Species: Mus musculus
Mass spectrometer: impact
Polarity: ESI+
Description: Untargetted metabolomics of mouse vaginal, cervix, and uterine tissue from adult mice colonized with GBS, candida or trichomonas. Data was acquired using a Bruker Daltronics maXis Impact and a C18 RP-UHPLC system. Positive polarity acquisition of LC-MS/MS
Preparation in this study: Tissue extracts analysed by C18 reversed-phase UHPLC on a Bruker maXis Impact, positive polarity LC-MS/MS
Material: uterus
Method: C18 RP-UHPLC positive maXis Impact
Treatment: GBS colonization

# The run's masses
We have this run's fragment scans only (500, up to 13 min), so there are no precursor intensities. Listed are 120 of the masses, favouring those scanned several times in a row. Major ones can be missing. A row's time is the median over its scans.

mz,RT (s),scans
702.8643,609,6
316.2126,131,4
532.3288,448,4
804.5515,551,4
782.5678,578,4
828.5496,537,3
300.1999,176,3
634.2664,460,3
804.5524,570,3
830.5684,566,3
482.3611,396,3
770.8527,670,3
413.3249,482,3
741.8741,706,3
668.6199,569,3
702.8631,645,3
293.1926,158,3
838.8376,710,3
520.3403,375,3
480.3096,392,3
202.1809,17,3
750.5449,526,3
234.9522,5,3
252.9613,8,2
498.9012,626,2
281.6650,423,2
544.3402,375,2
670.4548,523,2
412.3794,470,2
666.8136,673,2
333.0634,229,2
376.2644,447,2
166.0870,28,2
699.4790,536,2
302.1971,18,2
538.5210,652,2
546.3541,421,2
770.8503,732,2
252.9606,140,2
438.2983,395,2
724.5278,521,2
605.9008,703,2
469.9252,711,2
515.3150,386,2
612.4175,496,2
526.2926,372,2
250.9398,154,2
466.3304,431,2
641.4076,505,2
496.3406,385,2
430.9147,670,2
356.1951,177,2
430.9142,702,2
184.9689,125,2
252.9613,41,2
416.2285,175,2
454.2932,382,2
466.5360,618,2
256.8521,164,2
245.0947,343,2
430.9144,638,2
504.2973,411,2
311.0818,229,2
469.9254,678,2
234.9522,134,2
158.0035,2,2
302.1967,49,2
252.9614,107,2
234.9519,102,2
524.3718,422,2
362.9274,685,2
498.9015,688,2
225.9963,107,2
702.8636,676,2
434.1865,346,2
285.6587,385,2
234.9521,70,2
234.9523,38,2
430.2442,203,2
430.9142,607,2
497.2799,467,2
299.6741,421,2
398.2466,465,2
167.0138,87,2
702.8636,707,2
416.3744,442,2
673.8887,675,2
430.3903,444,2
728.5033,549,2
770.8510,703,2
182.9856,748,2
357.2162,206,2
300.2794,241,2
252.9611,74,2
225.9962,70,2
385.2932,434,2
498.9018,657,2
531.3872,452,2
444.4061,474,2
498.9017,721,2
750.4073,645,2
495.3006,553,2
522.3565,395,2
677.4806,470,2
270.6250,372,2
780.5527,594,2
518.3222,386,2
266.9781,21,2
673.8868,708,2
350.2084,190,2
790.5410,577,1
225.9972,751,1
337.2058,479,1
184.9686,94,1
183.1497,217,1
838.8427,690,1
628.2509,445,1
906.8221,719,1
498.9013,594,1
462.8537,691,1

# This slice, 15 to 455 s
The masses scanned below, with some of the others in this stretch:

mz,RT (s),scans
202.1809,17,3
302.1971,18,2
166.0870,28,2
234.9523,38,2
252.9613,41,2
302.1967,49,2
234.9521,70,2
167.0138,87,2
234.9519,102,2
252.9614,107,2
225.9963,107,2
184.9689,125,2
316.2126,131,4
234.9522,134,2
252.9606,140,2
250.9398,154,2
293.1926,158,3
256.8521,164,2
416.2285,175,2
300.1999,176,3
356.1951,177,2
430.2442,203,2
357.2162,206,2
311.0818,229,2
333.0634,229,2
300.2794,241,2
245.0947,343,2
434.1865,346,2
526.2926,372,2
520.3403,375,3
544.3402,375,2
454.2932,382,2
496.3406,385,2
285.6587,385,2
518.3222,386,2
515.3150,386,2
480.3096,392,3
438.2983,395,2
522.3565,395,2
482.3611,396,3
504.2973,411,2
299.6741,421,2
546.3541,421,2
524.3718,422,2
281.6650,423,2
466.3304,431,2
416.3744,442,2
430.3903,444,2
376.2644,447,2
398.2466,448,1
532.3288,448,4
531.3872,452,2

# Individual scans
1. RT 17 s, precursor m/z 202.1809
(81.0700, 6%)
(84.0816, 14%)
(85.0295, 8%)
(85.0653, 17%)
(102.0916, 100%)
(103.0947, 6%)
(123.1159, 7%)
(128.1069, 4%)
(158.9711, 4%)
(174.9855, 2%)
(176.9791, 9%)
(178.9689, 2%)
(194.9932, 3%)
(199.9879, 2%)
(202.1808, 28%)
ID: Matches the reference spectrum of 4-Hydroxy-1-(2-hydroxyethyl)-2,2,6,6-tetramethylpiperidine. Formula C11H23NO2, ion [M+H]+, structure CC1(C)CC(O)CC(C)(C)N1CCO.
Fragment ions:
- 202.1808 C11H24NO2+ precursor
- 128.1069 C7H14NO+ (loss of C4H10O)
- 102.0916 C5H12NO+
- 85.0653 C5H9O+
- 84.0816 C5H10N+ tetrahydropyridinium (piperidine type)
- 81.0700 C6H9+

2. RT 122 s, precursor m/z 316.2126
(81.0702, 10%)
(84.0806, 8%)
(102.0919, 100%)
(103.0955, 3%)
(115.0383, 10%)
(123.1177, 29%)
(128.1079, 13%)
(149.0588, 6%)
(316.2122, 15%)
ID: Ion C16H30NO5+, likely [M+H]+ of C16H29NO5; structure open. Likely class: Fatty Acyls.
Fragment ions:
- 316.2122 C16H30NO5+ precursor
- 128.1079 C7H14NO+
- 123.1177 C9H15+
- 102.0919 C5H12NO+
- 84.0806 C5H10N+
- 81.0702 C6H9+
Structure candidates for C16H29NO5 [M+H]+, most likely first:
- COC(=O)CCC(=O)OCCN1C(C)(C)CC(O)CC1(C)C, p=0.11
- CC1(C)CC(OC(=O)CCCC(=O)O)CC(C)(C)N1CCO (in silico), p=0.03
- COC(=O)CCC(=O)OC1CC(C)(C)N(CCO)C(C)(C)C1 (in silico), p=0.03
- something else, p=0.83

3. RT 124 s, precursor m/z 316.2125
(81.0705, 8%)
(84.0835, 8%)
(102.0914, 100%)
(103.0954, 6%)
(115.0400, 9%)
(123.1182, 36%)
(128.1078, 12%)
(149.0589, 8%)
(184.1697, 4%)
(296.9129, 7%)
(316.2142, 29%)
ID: Ion C16H30NO5+, likely [M+H]+ of C16H29NO5; structure open.
Fragment ions:
- 316.2142 C16H30NO5+ precursor
- 184.1697 C11H22NO+
- 128.1078 C7H14NO+
- 123.1182 C9H15+
- 115.0400 C5H7O3+
- 102.0914 C5H12NO+
- 81.0705 C6H9+
Structure candidates for C16H29NO5 [M+H]+, most likely first:
- COC(=O)CCC(=O)OCCN1C(C)(C)CC(O)CC1(C)C, p=0.11
- CC1(C)CC(OC(=O)CCCC(=O)O)CC(C)(C)N1CCO (in silico), p=0.03
- COC(=O)CCC(=O)OC1CC(C)(C)N(CCO)C(C)(C)C1 (in silico), p=0.03
- something else, p=0.83

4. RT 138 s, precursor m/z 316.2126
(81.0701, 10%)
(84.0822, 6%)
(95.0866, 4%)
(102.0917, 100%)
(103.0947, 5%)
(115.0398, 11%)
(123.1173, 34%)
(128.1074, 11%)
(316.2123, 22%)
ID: Ion C16H30NO5+, likely [M+H]+ of C16H29NO5; structure open. Likely class: Fatty Acyls.
Fragment ions:
- 316.2123 C16H30NO5+ precursor
- 128.1074 C7H14NO+
- 123.1173 C9H15+
- 115.0398 C5H7O3+
- 102.0917 C5H12NO+
- 95.0866 C7H11+
- 81.0701 C6H9+
Structure candidates for C16H29NO5 [M+H]+, most likely first:
- COC(=O)CCC(=O)OCCN1C(C)(C)CC(O)CC1(C)C, p=0.11
- CC1(C)CC(OC(=O)CCCC(=O)O)CC(C)(C)N1CCO (in silico), p=0.03
- COC(=O)CCC(=O)OC1CC(C)(C)N(CCO)C(C)(C)C1 (in silico), p=0.03
- something else, p=0.83

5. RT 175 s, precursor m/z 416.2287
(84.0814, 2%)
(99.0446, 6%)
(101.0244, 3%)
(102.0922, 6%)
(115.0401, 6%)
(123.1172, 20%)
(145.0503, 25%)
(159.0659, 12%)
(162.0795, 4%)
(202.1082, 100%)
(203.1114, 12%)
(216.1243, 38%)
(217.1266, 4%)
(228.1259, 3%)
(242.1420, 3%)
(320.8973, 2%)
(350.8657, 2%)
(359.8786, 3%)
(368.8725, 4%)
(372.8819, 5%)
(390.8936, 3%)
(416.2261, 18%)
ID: Ion C20H34NO8+, likely [M+H]+ of C20H33NO8; structure open.
Fragment ions:
- 416.2261 C20H34NO8+ precursor
- 216.1243 C10H18NO4+
- 202.1082 C9H16NO4+
- 159.0659 C7H11O4+
- 145.0503 C6H9O4+
- 123.1172 C9H15+
- 115.0401 C5H7O3+
- 102.0922 C5H12NO+
- 99.0446 C5H7O2+
Structure candidates for C20H33NO8 [M+H]+, most likely first:
- COC(=O)CCC(=O)OC1CC(C)(C)N(CCOC(=O)CCC(=O)O)C(C)(C)C1 (in silico), p=0.21
- something else, p=0.79

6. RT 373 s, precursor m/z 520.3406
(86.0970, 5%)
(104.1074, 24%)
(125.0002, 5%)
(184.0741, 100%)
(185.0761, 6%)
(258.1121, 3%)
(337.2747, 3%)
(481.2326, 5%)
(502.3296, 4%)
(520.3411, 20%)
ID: Level 3: LPC 18:2 | C26H50NO7P | [M+H]+.
Fragment ions:
- 520.3411 C26H51NO7P+ precursor
- 184.0741 C5H15NO4P+
- 125.0002 C2H6O4P+
- 104.1074 C5H14NO+
- 86.0970 C5H12N+

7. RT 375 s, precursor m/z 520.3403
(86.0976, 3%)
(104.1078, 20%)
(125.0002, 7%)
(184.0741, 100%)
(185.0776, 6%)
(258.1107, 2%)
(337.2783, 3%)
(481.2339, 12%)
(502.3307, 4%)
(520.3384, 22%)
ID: lysophosphatidylcholine; LPC 18:2; C26H50NO7P; [M+H]+.
Fragment ions:
- 520.3384 C26H51NO7P+ precursor
- 502.3307 C26H49NO6P+ (loss of H2O)
- 184.0741 C5H15NO4P+
- 125.0002 C2H6O4P+
- 104.1078 C5H14NO+

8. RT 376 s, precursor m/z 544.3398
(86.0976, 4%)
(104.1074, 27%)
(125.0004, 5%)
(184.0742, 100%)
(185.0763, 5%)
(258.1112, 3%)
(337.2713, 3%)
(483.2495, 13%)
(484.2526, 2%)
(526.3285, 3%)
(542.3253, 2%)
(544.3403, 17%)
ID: [M+H]+ of LPC 20:4, C28H50NO7P (rule-based lipid annotation). Double-bond position and branching are not determined.
Fragment ions:
- 544.3403 C28H51NO7P+ precursor
- 184.0742 C5H15NO4P+
- 125.0004 C2H6O4P+
- 104.1074 C5H14NO+

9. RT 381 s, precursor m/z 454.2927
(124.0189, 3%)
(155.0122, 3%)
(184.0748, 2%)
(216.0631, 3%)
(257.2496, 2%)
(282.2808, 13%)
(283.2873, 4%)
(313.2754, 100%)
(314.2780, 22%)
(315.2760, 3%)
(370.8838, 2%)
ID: [M+H]+ of LPE 16:0, C21H44NO7P (rule-based lipid annotation). The spectrum gives chain length, not branching or attachment site.
Fragment ions:
- 313.2754 C19H37O3+
- 282.2808 C18H36NO+

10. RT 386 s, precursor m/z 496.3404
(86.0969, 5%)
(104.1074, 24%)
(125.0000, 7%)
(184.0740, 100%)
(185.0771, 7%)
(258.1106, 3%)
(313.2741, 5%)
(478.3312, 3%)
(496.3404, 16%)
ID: Fragments are those of a lysophosphatidylcholine. Mass fits LPC 16:0, C24H50NO7P, as [M+H]+.
Fragment ions:
- 496.3404 C24H51NO7P+ precursor
- 313.2741 C19H37O3+
- 184.0740 C5H15NO4P+
- 125.0000 C2H6O4P+
- 104.1074 C5H14NO+
- 86.0969 C5H12N+

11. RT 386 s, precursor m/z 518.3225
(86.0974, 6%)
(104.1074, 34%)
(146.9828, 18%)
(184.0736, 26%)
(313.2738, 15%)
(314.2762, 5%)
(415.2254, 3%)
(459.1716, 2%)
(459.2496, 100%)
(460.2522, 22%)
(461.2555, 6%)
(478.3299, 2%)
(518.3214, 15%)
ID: Appears at about the same time as scan 10, and together they fit one molecule, C24H50NO7P, as [M+H]+ there and [M+Na]+ here. C24H50NO7P, [M+Na]+: LPC 16:0 or an isomer (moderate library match). Branching and the place of the chain on the backbone are not determined.
Fragment ions:
- 518.3214 C24H50NNaO7P+ precursor
- 459.2496 C21H41NaO7P+ (loss of C3H9N)
- 415.2254 C19H37NaO6P+
- 313.2738 C19H37O3+
- 146.9828 C2H5NaO4P+
- 104.1074 C5H14NO+
- 86.0974 C5H12N+

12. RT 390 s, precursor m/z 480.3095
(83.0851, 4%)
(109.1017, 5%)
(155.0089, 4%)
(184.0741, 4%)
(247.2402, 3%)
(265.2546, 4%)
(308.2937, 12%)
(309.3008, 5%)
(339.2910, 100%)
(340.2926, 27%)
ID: Level 3: LPE 18:1 | C23H46NO7P | [M+H]+. Double-bond position and branching are not determined.
Fragment ions:
- 339.2910 C21H39O3+
- 109.1017 C8H13+

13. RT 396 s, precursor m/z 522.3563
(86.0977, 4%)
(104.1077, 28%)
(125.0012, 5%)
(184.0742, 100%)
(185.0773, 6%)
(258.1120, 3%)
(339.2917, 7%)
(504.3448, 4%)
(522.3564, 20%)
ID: [M+H]+ of LPC 18:1, C26H52NO7P (rule-based lipid annotation). Double-bond position and branching are not determined.
Fragment ions:
- 522.3564 C26H53NO7P+ precursor
- 339.2917 C21H39O3+
- 184.0742 C5H15NO4P+
- 125.0012 C2H6O4P+
- 104.1077 C5H14NO+

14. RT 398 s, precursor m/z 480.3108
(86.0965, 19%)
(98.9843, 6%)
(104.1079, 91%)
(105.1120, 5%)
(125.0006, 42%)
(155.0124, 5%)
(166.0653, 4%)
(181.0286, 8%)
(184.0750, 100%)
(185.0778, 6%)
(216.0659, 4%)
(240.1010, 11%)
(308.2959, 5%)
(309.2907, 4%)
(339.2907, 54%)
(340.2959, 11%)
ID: Ion formula C23H47NO7P+; adduct and structure open. Likely class: Glycerophospholipids.
Fragment ions:
- 339.2907 C21H39O3+
- 308.2959 C20H38NO+
- 240.1010 C8H19NO5P+
- 184.0750 C5H15NO4P+
- 166.0653 C12H8N+
- 125.0006 C2H6O4P+
- 104.1079 C5H14NO+
- 98.9843 H4O4P+
- 86.0965 C5H12N+

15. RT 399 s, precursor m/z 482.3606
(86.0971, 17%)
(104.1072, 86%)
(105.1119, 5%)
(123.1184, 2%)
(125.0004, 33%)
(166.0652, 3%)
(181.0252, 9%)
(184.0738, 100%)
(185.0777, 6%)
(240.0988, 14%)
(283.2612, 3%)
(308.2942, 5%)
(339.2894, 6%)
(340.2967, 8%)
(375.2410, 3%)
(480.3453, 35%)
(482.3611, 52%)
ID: Likely the lipid LPC O-16:0 (C24H52NO6P, [M+H]+).
Fragment ions:
- 482.3611 C24H53NO6P+ precursor
- 339.2894 C21H39O3+
- 184.0738 C5H15NO4P+
- 125.0004 C2H6O4P+
- 104.1072 C5H14NO+
- 86.0971 C5H12N+

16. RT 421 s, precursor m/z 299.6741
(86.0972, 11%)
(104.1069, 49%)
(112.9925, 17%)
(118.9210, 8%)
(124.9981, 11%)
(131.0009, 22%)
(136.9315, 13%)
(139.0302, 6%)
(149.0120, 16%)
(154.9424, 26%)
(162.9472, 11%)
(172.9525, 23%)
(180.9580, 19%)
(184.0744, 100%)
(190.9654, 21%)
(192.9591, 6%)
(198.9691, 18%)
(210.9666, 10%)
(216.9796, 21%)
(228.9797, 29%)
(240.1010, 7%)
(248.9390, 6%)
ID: Small ions: 86.0972 C5H12N+.

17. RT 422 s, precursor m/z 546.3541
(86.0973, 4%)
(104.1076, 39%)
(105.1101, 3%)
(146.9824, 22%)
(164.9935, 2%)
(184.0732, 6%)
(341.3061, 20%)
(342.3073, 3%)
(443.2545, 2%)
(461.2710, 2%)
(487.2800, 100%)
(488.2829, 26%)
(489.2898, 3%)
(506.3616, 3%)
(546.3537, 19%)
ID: Lipid LPC 18:0 (C26H54NO7P, [M+Na]+), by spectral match. The spectrum gives chain length, not branching or attachment site.
Fragment ions:
- 487.2800 C23H45NaO7P+ (loss of C3H9N)
- 341.3061 C21H41O3+
- 146.9824 C2H5NaO4P+
- 104.1076 C5H14NO+
- 86.0973 C5H12N+

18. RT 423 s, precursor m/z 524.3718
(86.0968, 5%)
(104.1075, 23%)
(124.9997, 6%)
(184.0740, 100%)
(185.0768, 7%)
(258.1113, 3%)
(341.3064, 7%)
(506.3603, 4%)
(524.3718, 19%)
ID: Elutes with scan 17, and the two masses fit one molecule, C26H54NO7P, as [M+Na]+ there and [M+H]+ here. [M+H]+ of LPC 18:0, C26H54NO7P (rule-based lipid annotation). The spectrum gives chain length, not branching or attachment site.
Fragment ions:
- 524.3718 C26H55NO7P+ precursor
- 341.3064 C21H41O3+
- 184.0740 C5H15NO4P+
- 124.9997 C2H6O4P+
- 104.1075 C5H14NO+
- 86.0968 C5H12N+

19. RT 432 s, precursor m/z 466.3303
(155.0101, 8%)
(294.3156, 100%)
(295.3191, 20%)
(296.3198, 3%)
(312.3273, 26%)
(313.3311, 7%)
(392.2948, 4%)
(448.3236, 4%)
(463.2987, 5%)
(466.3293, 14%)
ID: Ion C23H49NO6P+, likely [M+H]+ of C23H48NO6P; structure open.
Fragment ions:
- 466.3293 C23H49NO6P+ precursor
- 392.2948 C20H43NO4P+ (loss of C3H6O2)
- 312.3273 C20H42NO+
- 294.3156 C20H40N+
- 155.0101 C3H8O5P+
Structure candidates for C23H48NO6P [M+H]+, most likely first:
- CCCCCCCCC=CCCCCCCCCNCCOP(=O)(O)OCC(O)CO (in silico), p=0.09
- something else, p=0.91

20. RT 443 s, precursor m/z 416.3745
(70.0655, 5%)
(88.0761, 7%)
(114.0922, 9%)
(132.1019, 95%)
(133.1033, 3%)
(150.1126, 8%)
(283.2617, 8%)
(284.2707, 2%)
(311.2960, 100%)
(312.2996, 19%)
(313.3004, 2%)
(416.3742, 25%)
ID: Ion formula C24H50NO4+; adduct and structure open. Likely class: Fatty Acyls.
Fragment ions:
- 416.3742 C24H50NO4+ precursor
- 311.2960 C20H39O2+
- 150.1126 C6H16NO3+
- 132.1019 C6H14NO2+
- 114.0922 C6H12NO+
- 88.0761 C4H10NO+
- 70.0655 C4H8N+

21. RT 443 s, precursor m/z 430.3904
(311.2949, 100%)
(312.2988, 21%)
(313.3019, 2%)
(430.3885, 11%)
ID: [M]+ of C25H52NO4; a weak lead is bis(2-hydroxyethyl)-methyl-(2-octadecanoyloxyethyl)azanium, CCCCCCCCCCCCCCCCCC(=O)OCC[N+](C)(CCO)CCO or something close to it.
Fragment ions:
- 430.3885 C25H52NO4+ precursor
- 311.2949 C20H39O2+

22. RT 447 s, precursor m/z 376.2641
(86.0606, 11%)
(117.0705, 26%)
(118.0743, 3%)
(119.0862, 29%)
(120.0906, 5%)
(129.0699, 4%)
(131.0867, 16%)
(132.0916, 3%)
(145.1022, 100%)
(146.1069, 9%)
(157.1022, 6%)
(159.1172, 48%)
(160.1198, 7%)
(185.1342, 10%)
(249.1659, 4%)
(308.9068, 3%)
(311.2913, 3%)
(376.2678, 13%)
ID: Ion C26H34NO+, likely [M+H]+ of C26H33NO; structure open.
Fragment ions:
- 376.2678 C26H34NO+ precursor
- 159.1172 C12H15+
- 157.1022 C12H13+
- 145.1022 C11H13+
- 131.0867 C10H11+
- 119.0862 C9H11+
- 117.0705 C9H9+
- 86.0606 C4H8NO+

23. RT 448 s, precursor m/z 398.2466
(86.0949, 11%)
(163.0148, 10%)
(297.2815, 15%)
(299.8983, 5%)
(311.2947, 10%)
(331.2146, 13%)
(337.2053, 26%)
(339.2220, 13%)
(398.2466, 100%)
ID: Elutes with scan 22, and the two masses fit one molecule, C26H33NO, as [M+H]+ there and [M+Na]+ here. The ion is then C26H33NNaO+.

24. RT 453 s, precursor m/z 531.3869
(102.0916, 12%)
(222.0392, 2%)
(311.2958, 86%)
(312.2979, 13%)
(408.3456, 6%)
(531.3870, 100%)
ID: Tentative composition C27H56NaO8+. This ion alone may not settle the call.
Fragment ions:
- 531.3870 C27H56NaO8+ precursor
- 311.2958 C20H39O2+

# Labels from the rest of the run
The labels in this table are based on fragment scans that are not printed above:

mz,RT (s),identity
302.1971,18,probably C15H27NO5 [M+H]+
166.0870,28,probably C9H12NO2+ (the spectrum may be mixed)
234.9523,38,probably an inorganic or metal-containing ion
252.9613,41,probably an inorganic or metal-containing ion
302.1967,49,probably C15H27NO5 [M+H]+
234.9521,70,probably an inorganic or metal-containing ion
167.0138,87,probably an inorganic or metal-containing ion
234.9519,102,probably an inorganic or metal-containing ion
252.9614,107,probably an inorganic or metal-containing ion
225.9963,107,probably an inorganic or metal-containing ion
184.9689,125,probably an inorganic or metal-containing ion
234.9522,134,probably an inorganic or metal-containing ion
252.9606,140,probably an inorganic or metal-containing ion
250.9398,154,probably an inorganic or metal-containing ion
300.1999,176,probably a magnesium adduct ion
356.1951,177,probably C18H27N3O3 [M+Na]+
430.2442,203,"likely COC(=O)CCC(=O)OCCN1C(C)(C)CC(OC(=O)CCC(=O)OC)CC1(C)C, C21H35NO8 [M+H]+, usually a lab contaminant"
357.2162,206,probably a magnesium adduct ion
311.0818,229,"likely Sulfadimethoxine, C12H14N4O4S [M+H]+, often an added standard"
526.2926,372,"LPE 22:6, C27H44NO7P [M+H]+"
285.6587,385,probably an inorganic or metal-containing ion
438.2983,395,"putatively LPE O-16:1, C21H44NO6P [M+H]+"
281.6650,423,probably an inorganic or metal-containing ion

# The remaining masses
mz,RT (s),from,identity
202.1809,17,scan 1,"putatively 4-Hydroxy-1-(2-hydroxyethyl)-2,2,6,6-tetramethylpiperidine, C11H23NO2 [M+H]+, usually a lab contaminant"
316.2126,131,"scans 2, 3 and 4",probably C16H29NO5 [M+H]+
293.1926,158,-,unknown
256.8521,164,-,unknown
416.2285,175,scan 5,probably C20H33NO8 [M+H]+
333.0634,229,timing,"probably [M+Na]+ of the molecule that gives 311.0818 (likely Sulfadimethoxine), often an added standard"
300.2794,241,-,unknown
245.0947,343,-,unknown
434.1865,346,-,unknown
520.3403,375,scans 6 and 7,"LPC 18:2, C26H50NO7P [M+H]+"
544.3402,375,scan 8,"LPC 20:4, C28H50NO7P [M+H]+"
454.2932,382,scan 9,"LPE 16:0, C21H44NO7P [M+H]+"
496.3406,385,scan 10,"LPC 16:0, C24H50NO7P [M+H]+"
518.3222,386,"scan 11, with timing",probably [M+Na]+ of the molecule that gives 496.3406 (LPC 16:0)
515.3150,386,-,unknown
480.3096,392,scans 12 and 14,"LPE 18:1, C23H46NO7P [M+H]+"
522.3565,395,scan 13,"LPC 18:1, C26H52NO7P [M+H]+"
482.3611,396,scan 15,"likely LPC O-16:0, C24H52NO6P [M+H]+"
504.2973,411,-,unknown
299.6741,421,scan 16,unknown
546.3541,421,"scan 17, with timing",probably [M+Na]+ of the molecule that gives 524.3718 (LPC 18:0)
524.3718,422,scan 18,"LPC 18:0, C26H54NO7P [M+H]+"
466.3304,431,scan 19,probably C23H48NO6P [M+H]+
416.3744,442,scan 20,C24H50NO4+
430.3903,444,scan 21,"tentatively bis(2-hydroxyethyl)-methyl-(2-octadecanoyloxyethyl)azanium or an isomer, C25H52NO4 [M]+, usually a lab contaminant"
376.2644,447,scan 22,probably C26H33NO [M+H]+
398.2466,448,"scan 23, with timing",probably [M+Na]+ of the molecule that gives 376.2644 (C26H33NO)
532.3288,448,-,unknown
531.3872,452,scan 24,tentatively C27H56NaO8+

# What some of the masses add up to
- At 229 s, 2 masses probably come from one molecule, likely Sulfadimethoxine (C12H14N4O4S), often an added standard: 311.0818 [M+H]+ and 333.0634 [M+Na]+.
- At 385 s, 2 masses probably come from one molecule, LPC 16:0 (C24H50NO7P): 496.3406 [M+H]+ and 518.3222 [M+Na]+.
- At 422 s, 2 masses probably come from one molecule, LPC 18:0 (C26H54NO7P): 524.3718 [M+H]+ and 546.3541 [M+Na]+.
- At 447 s, 2 masses probably come from one molecule, C26H33NO: 376.2644 [M+H]+ and 398.2466 [M+Na]+.